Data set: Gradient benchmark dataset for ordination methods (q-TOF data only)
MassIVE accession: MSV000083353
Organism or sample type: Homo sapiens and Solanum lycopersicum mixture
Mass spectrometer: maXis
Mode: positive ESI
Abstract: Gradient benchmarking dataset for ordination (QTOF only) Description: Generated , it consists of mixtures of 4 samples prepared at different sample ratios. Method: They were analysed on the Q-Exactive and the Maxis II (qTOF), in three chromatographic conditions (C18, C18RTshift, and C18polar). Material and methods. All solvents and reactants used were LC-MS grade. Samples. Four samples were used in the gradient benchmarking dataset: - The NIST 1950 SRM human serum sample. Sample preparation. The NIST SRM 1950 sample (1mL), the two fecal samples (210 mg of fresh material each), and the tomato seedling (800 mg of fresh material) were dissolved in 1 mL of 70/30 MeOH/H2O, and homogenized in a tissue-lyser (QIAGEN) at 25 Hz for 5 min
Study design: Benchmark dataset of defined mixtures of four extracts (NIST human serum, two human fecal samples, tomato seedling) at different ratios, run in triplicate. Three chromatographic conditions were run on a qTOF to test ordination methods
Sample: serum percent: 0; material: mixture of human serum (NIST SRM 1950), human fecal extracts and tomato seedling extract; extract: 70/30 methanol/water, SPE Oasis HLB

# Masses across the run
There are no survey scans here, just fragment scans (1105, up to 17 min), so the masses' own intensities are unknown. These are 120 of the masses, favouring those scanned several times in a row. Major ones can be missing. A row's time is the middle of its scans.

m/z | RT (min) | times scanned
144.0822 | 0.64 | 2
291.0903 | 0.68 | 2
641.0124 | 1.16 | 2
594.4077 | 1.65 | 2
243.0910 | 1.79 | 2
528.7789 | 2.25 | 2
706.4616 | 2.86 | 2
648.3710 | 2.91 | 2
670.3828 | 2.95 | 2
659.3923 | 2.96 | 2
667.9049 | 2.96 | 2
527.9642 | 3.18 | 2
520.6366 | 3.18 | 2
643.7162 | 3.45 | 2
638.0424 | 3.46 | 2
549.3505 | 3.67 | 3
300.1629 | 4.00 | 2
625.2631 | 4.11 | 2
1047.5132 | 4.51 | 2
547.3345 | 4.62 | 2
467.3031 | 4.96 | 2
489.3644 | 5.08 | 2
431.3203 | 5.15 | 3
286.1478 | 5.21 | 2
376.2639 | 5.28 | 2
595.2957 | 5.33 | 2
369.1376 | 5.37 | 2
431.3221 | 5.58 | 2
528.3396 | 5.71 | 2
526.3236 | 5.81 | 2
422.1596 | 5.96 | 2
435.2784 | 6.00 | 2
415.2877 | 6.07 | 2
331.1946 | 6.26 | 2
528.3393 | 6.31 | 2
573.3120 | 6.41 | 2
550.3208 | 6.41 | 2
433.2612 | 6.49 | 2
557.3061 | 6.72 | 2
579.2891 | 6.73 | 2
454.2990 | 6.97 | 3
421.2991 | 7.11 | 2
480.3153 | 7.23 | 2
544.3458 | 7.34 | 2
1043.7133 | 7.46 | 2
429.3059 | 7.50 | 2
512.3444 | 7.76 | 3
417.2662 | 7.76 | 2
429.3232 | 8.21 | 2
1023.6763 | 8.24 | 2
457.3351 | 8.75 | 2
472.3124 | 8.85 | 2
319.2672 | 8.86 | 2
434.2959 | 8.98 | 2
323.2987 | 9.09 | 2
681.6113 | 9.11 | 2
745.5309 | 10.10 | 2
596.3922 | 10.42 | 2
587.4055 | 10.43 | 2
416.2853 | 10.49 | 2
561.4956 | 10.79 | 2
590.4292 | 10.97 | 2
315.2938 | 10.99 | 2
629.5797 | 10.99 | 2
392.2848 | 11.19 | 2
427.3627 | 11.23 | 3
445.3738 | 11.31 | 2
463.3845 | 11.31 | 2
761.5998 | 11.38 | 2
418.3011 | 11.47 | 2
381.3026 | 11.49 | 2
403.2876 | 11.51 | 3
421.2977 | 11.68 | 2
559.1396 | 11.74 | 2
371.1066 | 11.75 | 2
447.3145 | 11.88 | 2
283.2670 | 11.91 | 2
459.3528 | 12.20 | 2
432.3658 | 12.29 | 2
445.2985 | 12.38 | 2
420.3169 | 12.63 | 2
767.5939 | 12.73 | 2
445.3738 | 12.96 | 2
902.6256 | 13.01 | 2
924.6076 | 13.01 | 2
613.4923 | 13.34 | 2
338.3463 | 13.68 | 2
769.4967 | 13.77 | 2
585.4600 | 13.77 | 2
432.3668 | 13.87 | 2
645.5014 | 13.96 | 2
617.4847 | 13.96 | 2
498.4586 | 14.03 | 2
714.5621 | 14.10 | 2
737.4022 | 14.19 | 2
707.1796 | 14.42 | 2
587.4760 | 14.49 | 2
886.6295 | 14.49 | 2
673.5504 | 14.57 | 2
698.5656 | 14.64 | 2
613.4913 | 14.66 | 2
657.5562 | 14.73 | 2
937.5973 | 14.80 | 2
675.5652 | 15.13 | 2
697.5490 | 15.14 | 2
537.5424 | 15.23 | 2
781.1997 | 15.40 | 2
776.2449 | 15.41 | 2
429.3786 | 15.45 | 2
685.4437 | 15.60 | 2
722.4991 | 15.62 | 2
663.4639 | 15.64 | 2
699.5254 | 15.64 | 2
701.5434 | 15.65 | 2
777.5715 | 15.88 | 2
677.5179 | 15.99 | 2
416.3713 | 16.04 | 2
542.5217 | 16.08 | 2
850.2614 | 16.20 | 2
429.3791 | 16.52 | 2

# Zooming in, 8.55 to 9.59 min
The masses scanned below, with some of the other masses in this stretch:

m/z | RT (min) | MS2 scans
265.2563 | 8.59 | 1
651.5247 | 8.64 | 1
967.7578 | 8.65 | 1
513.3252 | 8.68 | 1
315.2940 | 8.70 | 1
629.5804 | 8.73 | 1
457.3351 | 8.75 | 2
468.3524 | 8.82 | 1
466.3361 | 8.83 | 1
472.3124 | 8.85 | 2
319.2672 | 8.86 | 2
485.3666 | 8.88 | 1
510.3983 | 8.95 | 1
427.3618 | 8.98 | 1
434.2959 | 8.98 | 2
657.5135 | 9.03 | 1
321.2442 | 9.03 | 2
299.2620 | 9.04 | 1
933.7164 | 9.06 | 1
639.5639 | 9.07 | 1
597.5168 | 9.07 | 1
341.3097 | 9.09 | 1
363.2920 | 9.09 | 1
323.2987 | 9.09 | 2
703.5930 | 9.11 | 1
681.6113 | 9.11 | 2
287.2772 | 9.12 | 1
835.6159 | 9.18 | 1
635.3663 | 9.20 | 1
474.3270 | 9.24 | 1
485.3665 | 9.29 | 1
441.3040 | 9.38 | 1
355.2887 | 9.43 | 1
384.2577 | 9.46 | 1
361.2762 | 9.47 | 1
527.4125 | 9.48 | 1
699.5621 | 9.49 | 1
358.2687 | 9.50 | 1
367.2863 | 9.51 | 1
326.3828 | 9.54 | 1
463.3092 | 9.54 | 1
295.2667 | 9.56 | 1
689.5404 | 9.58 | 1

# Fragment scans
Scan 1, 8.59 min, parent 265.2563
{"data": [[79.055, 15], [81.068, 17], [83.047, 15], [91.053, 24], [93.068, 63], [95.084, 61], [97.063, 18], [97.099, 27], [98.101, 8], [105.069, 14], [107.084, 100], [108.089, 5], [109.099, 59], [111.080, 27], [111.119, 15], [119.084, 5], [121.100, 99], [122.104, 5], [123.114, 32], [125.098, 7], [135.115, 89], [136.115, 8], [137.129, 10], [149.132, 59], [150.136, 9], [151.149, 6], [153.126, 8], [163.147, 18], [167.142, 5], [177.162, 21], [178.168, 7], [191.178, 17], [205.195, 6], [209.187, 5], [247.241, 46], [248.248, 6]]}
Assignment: Ion formula C18H33O+; adduct and structure open. Confidence 1.00.
Assigned peaks:
79.055 C6H7+
81.068 C6H9+
83.047 C5H7O+
91.053 C7H7+
93.068 C7H9+
95.084 C7H11+
97.063 C6H9O+
97.099 C7H13+
105.069 C8H9+
107.084 C8H11+
109.099 C8H13+
111.080 C7H11O+
111.119 C8H15+
119.084 C9H11+
121.100 C9H13+
125.098 C8H13O+
135.115 C10H15+
149.132 C11H17+
151.149 C11H19+
153.126 C10H17O+
163.147 C12H19+
167.142 C11H19O+ (C7H14 lost)
177.162 C13H21+ (C5H12O lost)
191.178 C14H23+ (C4H10O lost)
205.195 C15H25+ (C3H8O lost)
247.241 C18H31+ (H2O lost)

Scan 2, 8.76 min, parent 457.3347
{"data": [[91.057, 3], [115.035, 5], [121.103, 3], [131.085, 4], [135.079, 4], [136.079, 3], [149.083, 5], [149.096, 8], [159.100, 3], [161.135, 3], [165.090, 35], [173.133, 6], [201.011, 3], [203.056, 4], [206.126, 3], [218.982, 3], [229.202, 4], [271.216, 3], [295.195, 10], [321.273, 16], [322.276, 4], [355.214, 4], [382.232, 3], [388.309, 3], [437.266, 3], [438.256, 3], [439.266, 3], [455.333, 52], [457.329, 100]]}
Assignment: Tentative composition C29H45O4+. This scan alone may not settle the call.

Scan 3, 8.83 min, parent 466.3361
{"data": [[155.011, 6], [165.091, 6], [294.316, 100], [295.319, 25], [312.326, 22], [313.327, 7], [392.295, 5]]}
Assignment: Likely formula C23H48NO6P ([M+H]+, ion C23H49NO6P+). Confidence 0.98. Likely class: Glycerophospholipids.
Assigned peaks:
165.091 C10H13O2+
294.316 C20H40N+
312.326 C20H42NO+
392.295 C20H43NO4P+ (C3H6O2 lost)
Candidates for C23H48NO6P [M+H]+, with the chance of each:
0.09 CCCCCCCCC=CCCCCCCCCNCCOP(=O)(O)OCC(O)CO (in silico)
0.91 not listed

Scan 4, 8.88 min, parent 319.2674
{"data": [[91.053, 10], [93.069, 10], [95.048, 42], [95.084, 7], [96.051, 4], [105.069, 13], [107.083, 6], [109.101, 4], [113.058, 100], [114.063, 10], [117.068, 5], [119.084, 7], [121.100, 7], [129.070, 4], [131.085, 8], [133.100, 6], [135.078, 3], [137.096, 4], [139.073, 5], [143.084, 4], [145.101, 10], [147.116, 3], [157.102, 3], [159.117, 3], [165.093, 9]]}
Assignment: Ion formula C21H35O2+; adduct and structure open. Confidence 0.98.
Assigned peaks:
91.053 C7H7+
93.069 C7H9+
95.048 C6H7O+
95.084 C7H11+
105.069 C8H9+
113.058 C6H9O2+
117.068 C9H9+
119.084 C9H11+
121.100 C9H13+
131.085 C10H11+
133.100 C10H13+
145.101 C11H13+
165.093 C10H13O2+

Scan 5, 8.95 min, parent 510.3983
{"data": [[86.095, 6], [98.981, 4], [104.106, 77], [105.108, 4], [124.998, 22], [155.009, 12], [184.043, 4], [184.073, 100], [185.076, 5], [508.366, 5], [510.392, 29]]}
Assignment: Probably LPC O-18:0, C26H56NO6P, as [M+H]+. Confidence 0.76.
Assigned peaks:
86.095 C5H12N+
104.106 C5H14NO+
124.998 C2H6O4P+
155.009 C3H8O5P+
184.073 C5H15NO4P+
510.392 precursor

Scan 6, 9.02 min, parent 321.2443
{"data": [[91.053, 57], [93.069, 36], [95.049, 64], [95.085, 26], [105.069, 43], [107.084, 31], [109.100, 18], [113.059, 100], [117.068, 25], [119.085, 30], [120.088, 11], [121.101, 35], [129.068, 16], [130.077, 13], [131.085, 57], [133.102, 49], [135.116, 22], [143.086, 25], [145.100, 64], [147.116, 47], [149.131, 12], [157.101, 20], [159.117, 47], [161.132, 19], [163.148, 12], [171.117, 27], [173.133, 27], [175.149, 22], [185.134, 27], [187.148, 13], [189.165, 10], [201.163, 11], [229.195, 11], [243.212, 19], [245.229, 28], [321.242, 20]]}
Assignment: Ion formula C20H33O3+; adduct and structure open. This scan alone may not settle the call. Confidence 0.96.
Assigned peaks:
91.053 C7H7+
93.069 C7H9+
95.049 C6H7O+
95.085 C7H11+
105.069 C8H9+
107.084 C8H11+
109.100 C8H13+
113.059 C6H9O2+
117.068 C9H9+
119.085 C9H11+
121.101 C9H13+
131.085 C10H11+
133.102 C10H13+
135.116 C10H15+
143.086 C11H11+
145.100 C11H13+
147.116 C11H15+
149.131 C11H17+
157.101 C12H13+
159.117 C12H15+
161.132 C12H17+
163.148 C12H19+
171.117 C13H15+
173.133 C13H17+
175.149 C13H19+
187.148 C14H19+
189.165 C14H21+
201.163 C15H21+
229.195 C17H25+ (C3H8O3 lost)
243.212 C18H27+ (C2H6O3 lost)
245.229 C18H29+ (C2H4O3 lost)
321.242 precursor

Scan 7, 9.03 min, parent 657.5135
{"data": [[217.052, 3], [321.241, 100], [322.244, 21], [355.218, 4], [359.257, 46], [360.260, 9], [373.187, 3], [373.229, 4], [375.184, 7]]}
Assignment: Likely formula C39H70O6 ([M+Na]+, ion C39H70NaO6+). Confidence 0.95.

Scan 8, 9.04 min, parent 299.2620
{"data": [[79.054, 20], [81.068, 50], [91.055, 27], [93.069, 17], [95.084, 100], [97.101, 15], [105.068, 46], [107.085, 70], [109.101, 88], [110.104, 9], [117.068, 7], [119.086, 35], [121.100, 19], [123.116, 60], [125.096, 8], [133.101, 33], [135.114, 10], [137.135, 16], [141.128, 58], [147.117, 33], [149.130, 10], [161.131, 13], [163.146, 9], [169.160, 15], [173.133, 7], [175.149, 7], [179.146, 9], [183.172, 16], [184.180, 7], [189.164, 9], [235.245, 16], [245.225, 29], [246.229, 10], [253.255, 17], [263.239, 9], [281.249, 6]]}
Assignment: Likely formula C18H34O3 ([M+H]+, ion C18H35O3+). Confidence 0.96. Likely class: Fatty Acyls.
Assigned peaks:
79.054 C6H7+
81.068 C6H9+
91.055 C7H7+
93.069 C7H9+
95.084 C7H11+
97.101 C7H13+
105.068 C8H9+
107.085 C8H11+
109.101 C8H13+
119.086 C9H11+
121.100 C9H13+
123.116 C9H15+
125.096 C8H13O+
133.101 C10H13+
141.128 C9H17O+
147.117 C11H15+
161.131 C12H17+
169.160 C11H21O+
183.172 C12H23O+
235.245 C17H31+ (CH2O2 + H2O lost)
245.225 C18H29+ (3 H2O lost)
253.255 C17H33O+ (CH2O2 lost)
263.239 C18H31O+ (2 H2O lost)
281.249 C18H33O2+ (H2O lost)
Candidates for C18H34O3 [M+H]+, with the chance of each:
0.61 10-Oxooctadecanoic acid, CCCCCCCCC(=O)CCCCCCCCC(=O)O
0.39 not listed

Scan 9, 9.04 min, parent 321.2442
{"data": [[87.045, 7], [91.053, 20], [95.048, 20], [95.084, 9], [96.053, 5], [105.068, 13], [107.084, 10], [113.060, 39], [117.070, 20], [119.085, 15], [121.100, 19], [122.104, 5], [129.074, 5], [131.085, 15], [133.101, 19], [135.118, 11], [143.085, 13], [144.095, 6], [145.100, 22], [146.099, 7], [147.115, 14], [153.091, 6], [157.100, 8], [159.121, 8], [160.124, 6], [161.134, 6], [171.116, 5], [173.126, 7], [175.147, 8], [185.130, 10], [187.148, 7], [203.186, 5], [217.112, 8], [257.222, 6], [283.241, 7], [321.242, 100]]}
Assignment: Elutes with scan 8, and the two masses fit one molecule, C18H34O3, as [M+H]+ there and [M+Na]+ here. Without that clue: Ion formula C20H33O3+; adduct and structure open. Confidence 1.00.
Assigned peaks:
87.045 C4H7O2+
91.053 C7H7+
95.048 C6H7O+
95.084 C7H11+
107.084 C8H11+
113.060 C6H9O2+
117.070 C9H9+
119.085 C9H11+
121.100 C9H13+
131.085 C10H11+
133.101 C10H13+
135.118 C10H15+
143.085 C11H11+
145.100 C11H13+
147.115 C11H15+
153.091 C9H13O2+
157.100 C12H13+
161.134 C12H17+
171.116 C13H15+
175.147 C13H19+
187.148 C14H19+
321.242 precursor

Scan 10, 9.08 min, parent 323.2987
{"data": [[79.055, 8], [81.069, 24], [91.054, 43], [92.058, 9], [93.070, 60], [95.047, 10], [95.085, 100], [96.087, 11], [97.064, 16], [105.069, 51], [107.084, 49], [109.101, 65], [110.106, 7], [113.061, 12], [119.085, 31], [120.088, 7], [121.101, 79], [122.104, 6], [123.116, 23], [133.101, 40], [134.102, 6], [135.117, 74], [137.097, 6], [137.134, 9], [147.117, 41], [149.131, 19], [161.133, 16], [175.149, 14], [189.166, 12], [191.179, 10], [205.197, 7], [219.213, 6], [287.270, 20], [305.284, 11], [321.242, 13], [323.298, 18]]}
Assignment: Tentative composition C21H39O2+. Confidence 0.80.
Assigned peaks:
79.055 C6H7+
81.069 C6H9+
91.054 C7H7+
93.070 C7H9+
95.085 C7H11+
97.064 C6H9O+
105.069 C8H9+
107.084 C8H11+
109.101 C8H13+
113.061 C6H9O2+
119.085 C9H11+
121.101 C9H13+
123.116 C9H15+
133.101 C10H13+
135.117 C10H15+
137.097 C9H13O+
137.134 C10H17+
147.117 C11H15+
149.131 C11H17+
161.133 C12H17+
175.149 C13H19+
191.179 C14H23+
205.197 C15H25+
219.213 C16H27+
287.270 C21H35+ (2 H2O lost)
305.284 C21H37O+ (H2O lost)

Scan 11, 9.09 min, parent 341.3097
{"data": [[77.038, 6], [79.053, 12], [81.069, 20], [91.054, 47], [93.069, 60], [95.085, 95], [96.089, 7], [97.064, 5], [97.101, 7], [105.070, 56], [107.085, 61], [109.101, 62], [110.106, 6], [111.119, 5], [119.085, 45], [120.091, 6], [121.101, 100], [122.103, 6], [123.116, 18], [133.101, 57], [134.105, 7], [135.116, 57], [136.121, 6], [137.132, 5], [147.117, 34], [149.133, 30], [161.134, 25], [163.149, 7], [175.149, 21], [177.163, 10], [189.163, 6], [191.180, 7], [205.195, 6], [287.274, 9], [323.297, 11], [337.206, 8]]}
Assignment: Likely formula C21H40O3 ([M+H]+, ion C21H41O3+). Confidence 0.92.
Assigned peaks:
77.038 C6H5+
79.053 C6H7+
81.069 C6H9+
91.054 C7H7+
93.069 C7H9+
95.085 C7H11+
97.064 C6H9O+
97.101 C7H13+
105.070 C8H9+
107.085 C8H11+
109.101 C8H13+
111.119 C8H15+
119.085 C9H11+
121.101 C9H13+
123.116 C9H15+
133.101 C10H13+
135.116 C10H15+
137.132 C10H17+
147.117 C11H15+
149.133 C11H17+
163.149 C12H19+
175.149 C13H19+
177.163 C13H21+
287.274 C21H35+ (3 H2O lost)
323.297 C21H39O2+ (H2O lost)

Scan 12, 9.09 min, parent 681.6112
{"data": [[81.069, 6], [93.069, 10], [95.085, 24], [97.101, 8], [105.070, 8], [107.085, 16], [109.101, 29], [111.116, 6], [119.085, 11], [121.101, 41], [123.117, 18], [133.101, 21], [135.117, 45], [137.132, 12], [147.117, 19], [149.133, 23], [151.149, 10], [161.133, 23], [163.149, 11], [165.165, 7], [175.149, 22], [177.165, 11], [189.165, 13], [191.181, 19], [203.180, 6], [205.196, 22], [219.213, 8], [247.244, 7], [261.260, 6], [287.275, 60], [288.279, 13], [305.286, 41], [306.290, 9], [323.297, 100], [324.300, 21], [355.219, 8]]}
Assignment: Comes out with scan 11, and the two masses fit one molecule, C21H40O3, as [M+H]+ there and [2M+H]+ here. The ion is then C42H81O6+.
Assigned peaks:
81.069 C6H9+
93.069 C7H9+
95.085 C7H11+
97.101 C7H13+
105.070 C8H9+
107.085 C8H11+
109.101 C8H13+
111.116 C8H15+
119.085 C9H11+
121.101 C9H13+
123.117 C9H15+
133.101 C10H13+
135.117 C10H15+
137.132 C10H17+
147.117 C11H15+
149.133 C11H17+
151.149 C11H19+
161.133 C12H17+
163.149 C12H19+
165.165 C12H21+
175.149 C13H19+
177.165 C13H21+
189.165 C14H21+
191.181 C14H23+
203.180 C15H23+
205.196 C15H25+
219.213 C16H27+
247.244 C18H31+
261.260 C19H33+
287.275 C21H35+
305.286 C21H37O+
323.297 C21H39O2+

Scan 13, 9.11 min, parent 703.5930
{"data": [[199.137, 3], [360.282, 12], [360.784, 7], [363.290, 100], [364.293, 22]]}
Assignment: Comes out with scan 11, and the two masses fit one molecule, C21H40O3, as [M+H]+ there and [2M+Na]+ here. So this ion is probably C42H80NaO6+.

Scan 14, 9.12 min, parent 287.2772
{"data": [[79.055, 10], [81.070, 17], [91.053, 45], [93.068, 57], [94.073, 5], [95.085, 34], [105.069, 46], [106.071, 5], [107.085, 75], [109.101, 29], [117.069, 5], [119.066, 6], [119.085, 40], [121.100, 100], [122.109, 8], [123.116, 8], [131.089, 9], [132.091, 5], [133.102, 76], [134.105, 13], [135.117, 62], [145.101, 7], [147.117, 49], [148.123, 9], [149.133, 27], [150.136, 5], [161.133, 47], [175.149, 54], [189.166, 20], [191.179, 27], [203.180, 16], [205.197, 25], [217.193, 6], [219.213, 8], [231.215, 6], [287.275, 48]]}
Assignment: Ion formula C21H35+; adduct and structure open. Confidence 0.99.
Assigned peaks:
79.055 C6H7+
81.070 C6H9+
91.053 C7H7+
93.068 C7H9+
95.085 C7H11+
105.069 C8H9+
107.085 C8H11+
109.101 C8H13+
117.069 C9H9+
119.085 C9H11+
121.100 C9H13+
123.116 C9H15+
133.102 C10H13+
135.117 C10H15+
145.101 C11H13+
147.117 C11H15+
149.133 C11H17+
161.133 C12H17+
175.149 C13H19+
189.166 C14H21+ (C7H14 lost)
191.179 C14H23+ (C7H12 lost)
203.180 C15H23+ (C6H12 lost)
205.197 C15H25+ (C6H10 lost)
217.193 C16H25+ (C5H10 lost)
219.213 C16H27+ (C5H8 lost)
287.275 precursor

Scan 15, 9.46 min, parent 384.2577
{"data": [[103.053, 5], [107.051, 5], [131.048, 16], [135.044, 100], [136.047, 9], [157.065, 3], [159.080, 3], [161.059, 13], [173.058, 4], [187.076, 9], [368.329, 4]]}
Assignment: Ion formula C24H34NO3+; adduct and structure open. Confidence 1.00. Likely class: Benzodioxoles.
Assigned peaks:
103.053 C8H7+
107.051 C7H7O+
131.048 C9H7O+
135.044 C8H7O2+
161.059 C10H9O2+
187.076 C12H11O2+

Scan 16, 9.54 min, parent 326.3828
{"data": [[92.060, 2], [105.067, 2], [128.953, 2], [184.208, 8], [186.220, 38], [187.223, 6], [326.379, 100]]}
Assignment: Tentatively Didecyl-dimethylammonium, CCCCCCCCCC[N+](C)(C)CCCCCCCCCC or a related isomer (C22H48N, [M]+). Confidence 0.58.
Assigned peaks:
186.220 C12H28N+
326.379 precursor
Candidates for C22H48N [M]+, with the chance of each:
0.43 Didecyl-dimethylammonium, CCCCCCCCCC[N+](C)(C)CCCCCCCCCC
0.57 not listed

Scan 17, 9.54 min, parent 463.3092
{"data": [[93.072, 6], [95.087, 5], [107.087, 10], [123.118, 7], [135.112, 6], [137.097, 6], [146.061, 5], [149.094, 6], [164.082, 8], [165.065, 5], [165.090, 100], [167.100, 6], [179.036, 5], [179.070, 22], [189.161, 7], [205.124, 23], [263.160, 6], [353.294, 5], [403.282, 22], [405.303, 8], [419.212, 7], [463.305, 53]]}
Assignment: Tentative composition C27H43O6+. This scan alone may not settle the call. Confidence 0.69.
Assigned peaks:
95.087 C7H11+
107.087 C8H11+
123.118 C9H15+
137.097 C9H13O+
149.094 C10H13O+
165.090 C10H13O2+
179.036 C9H7O4+
179.070 C10H11O3+
205.124 C13H17O2+
403.282 C25H39O4+ (C2H4O2 lost)
405.303 C25H41O4+ (C2H2O2 lost)
463.305 precursor

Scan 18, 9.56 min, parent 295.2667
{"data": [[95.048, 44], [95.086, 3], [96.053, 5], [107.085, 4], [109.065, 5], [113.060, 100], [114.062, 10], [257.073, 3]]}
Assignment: Ion formula C19H35O2+; adduct and structure open. Confidence 1.00.
Assigned peaks:
95.048 C6H7O+
109.065 C7H9O+
113.060 C6H9O2+

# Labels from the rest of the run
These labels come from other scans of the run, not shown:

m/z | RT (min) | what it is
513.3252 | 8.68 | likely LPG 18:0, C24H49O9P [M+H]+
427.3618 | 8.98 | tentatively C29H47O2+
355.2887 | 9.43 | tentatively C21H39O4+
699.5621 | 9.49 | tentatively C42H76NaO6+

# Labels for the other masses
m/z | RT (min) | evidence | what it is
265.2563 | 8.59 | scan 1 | C18H33O+
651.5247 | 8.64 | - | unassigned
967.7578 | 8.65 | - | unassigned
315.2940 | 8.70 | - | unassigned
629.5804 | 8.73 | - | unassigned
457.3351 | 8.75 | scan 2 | tentatively C29H45O4+
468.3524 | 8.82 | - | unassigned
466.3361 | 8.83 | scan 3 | probably C23H48NO6P [M+H]+
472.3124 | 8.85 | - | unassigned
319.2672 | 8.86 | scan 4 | C21H35O2+
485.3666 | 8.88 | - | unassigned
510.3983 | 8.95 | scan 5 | likely LPC O-18:0, C26H56NO6P [M+H]+
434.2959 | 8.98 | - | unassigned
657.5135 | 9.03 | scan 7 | probably C39H70O6 [M+Na]+
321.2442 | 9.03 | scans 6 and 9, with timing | probably C20H33O3+, though it may just be [M+Na]+ of the molecule that gives 299.2620 (C18H34O3)
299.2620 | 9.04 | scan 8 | probably C18H34O3 [M+H]+
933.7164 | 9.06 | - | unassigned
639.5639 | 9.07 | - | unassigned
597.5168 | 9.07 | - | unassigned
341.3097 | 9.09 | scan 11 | probably C21H40O3 [M+H]+
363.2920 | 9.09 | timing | probably [M+Na]+ of the molecule that gives 341.3097 (C21H40O3)
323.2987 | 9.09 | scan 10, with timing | probably [M+H-H2O]+ of the molecule that gives 341.3097 (C21H40O3)
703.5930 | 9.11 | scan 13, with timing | probably [2M+Na]+ of the molecule that gives 341.3097 (C21H40O3)
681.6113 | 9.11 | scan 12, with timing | probably [2M+H]+ of the molecule that gives 341.3097 (C21H40O3)
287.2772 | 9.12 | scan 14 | C21H35+
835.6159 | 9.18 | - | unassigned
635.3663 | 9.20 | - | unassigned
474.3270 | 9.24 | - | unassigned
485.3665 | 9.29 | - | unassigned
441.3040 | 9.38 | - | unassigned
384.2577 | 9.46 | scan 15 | C24H34NO3+
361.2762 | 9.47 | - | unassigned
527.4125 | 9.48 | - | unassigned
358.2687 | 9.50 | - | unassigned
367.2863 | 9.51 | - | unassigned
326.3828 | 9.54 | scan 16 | tentatively Didecyl-dimethylammonium or an isomer, C22H48N [M]+, usually a lab contaminant
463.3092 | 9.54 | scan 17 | tentatively C27H43O6+
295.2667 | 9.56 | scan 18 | C19H35O2+
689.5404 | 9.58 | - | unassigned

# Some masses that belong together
- At 9.09 min, 5 masses probably come from one molecule, C21H40O3: 341.3097 [M+H]+, 363.2920 [M+Na]+, 323.2987 [M+H-H2O]+, 681.6113 [2M+H]+ and 703.5930 [2M+Na]+.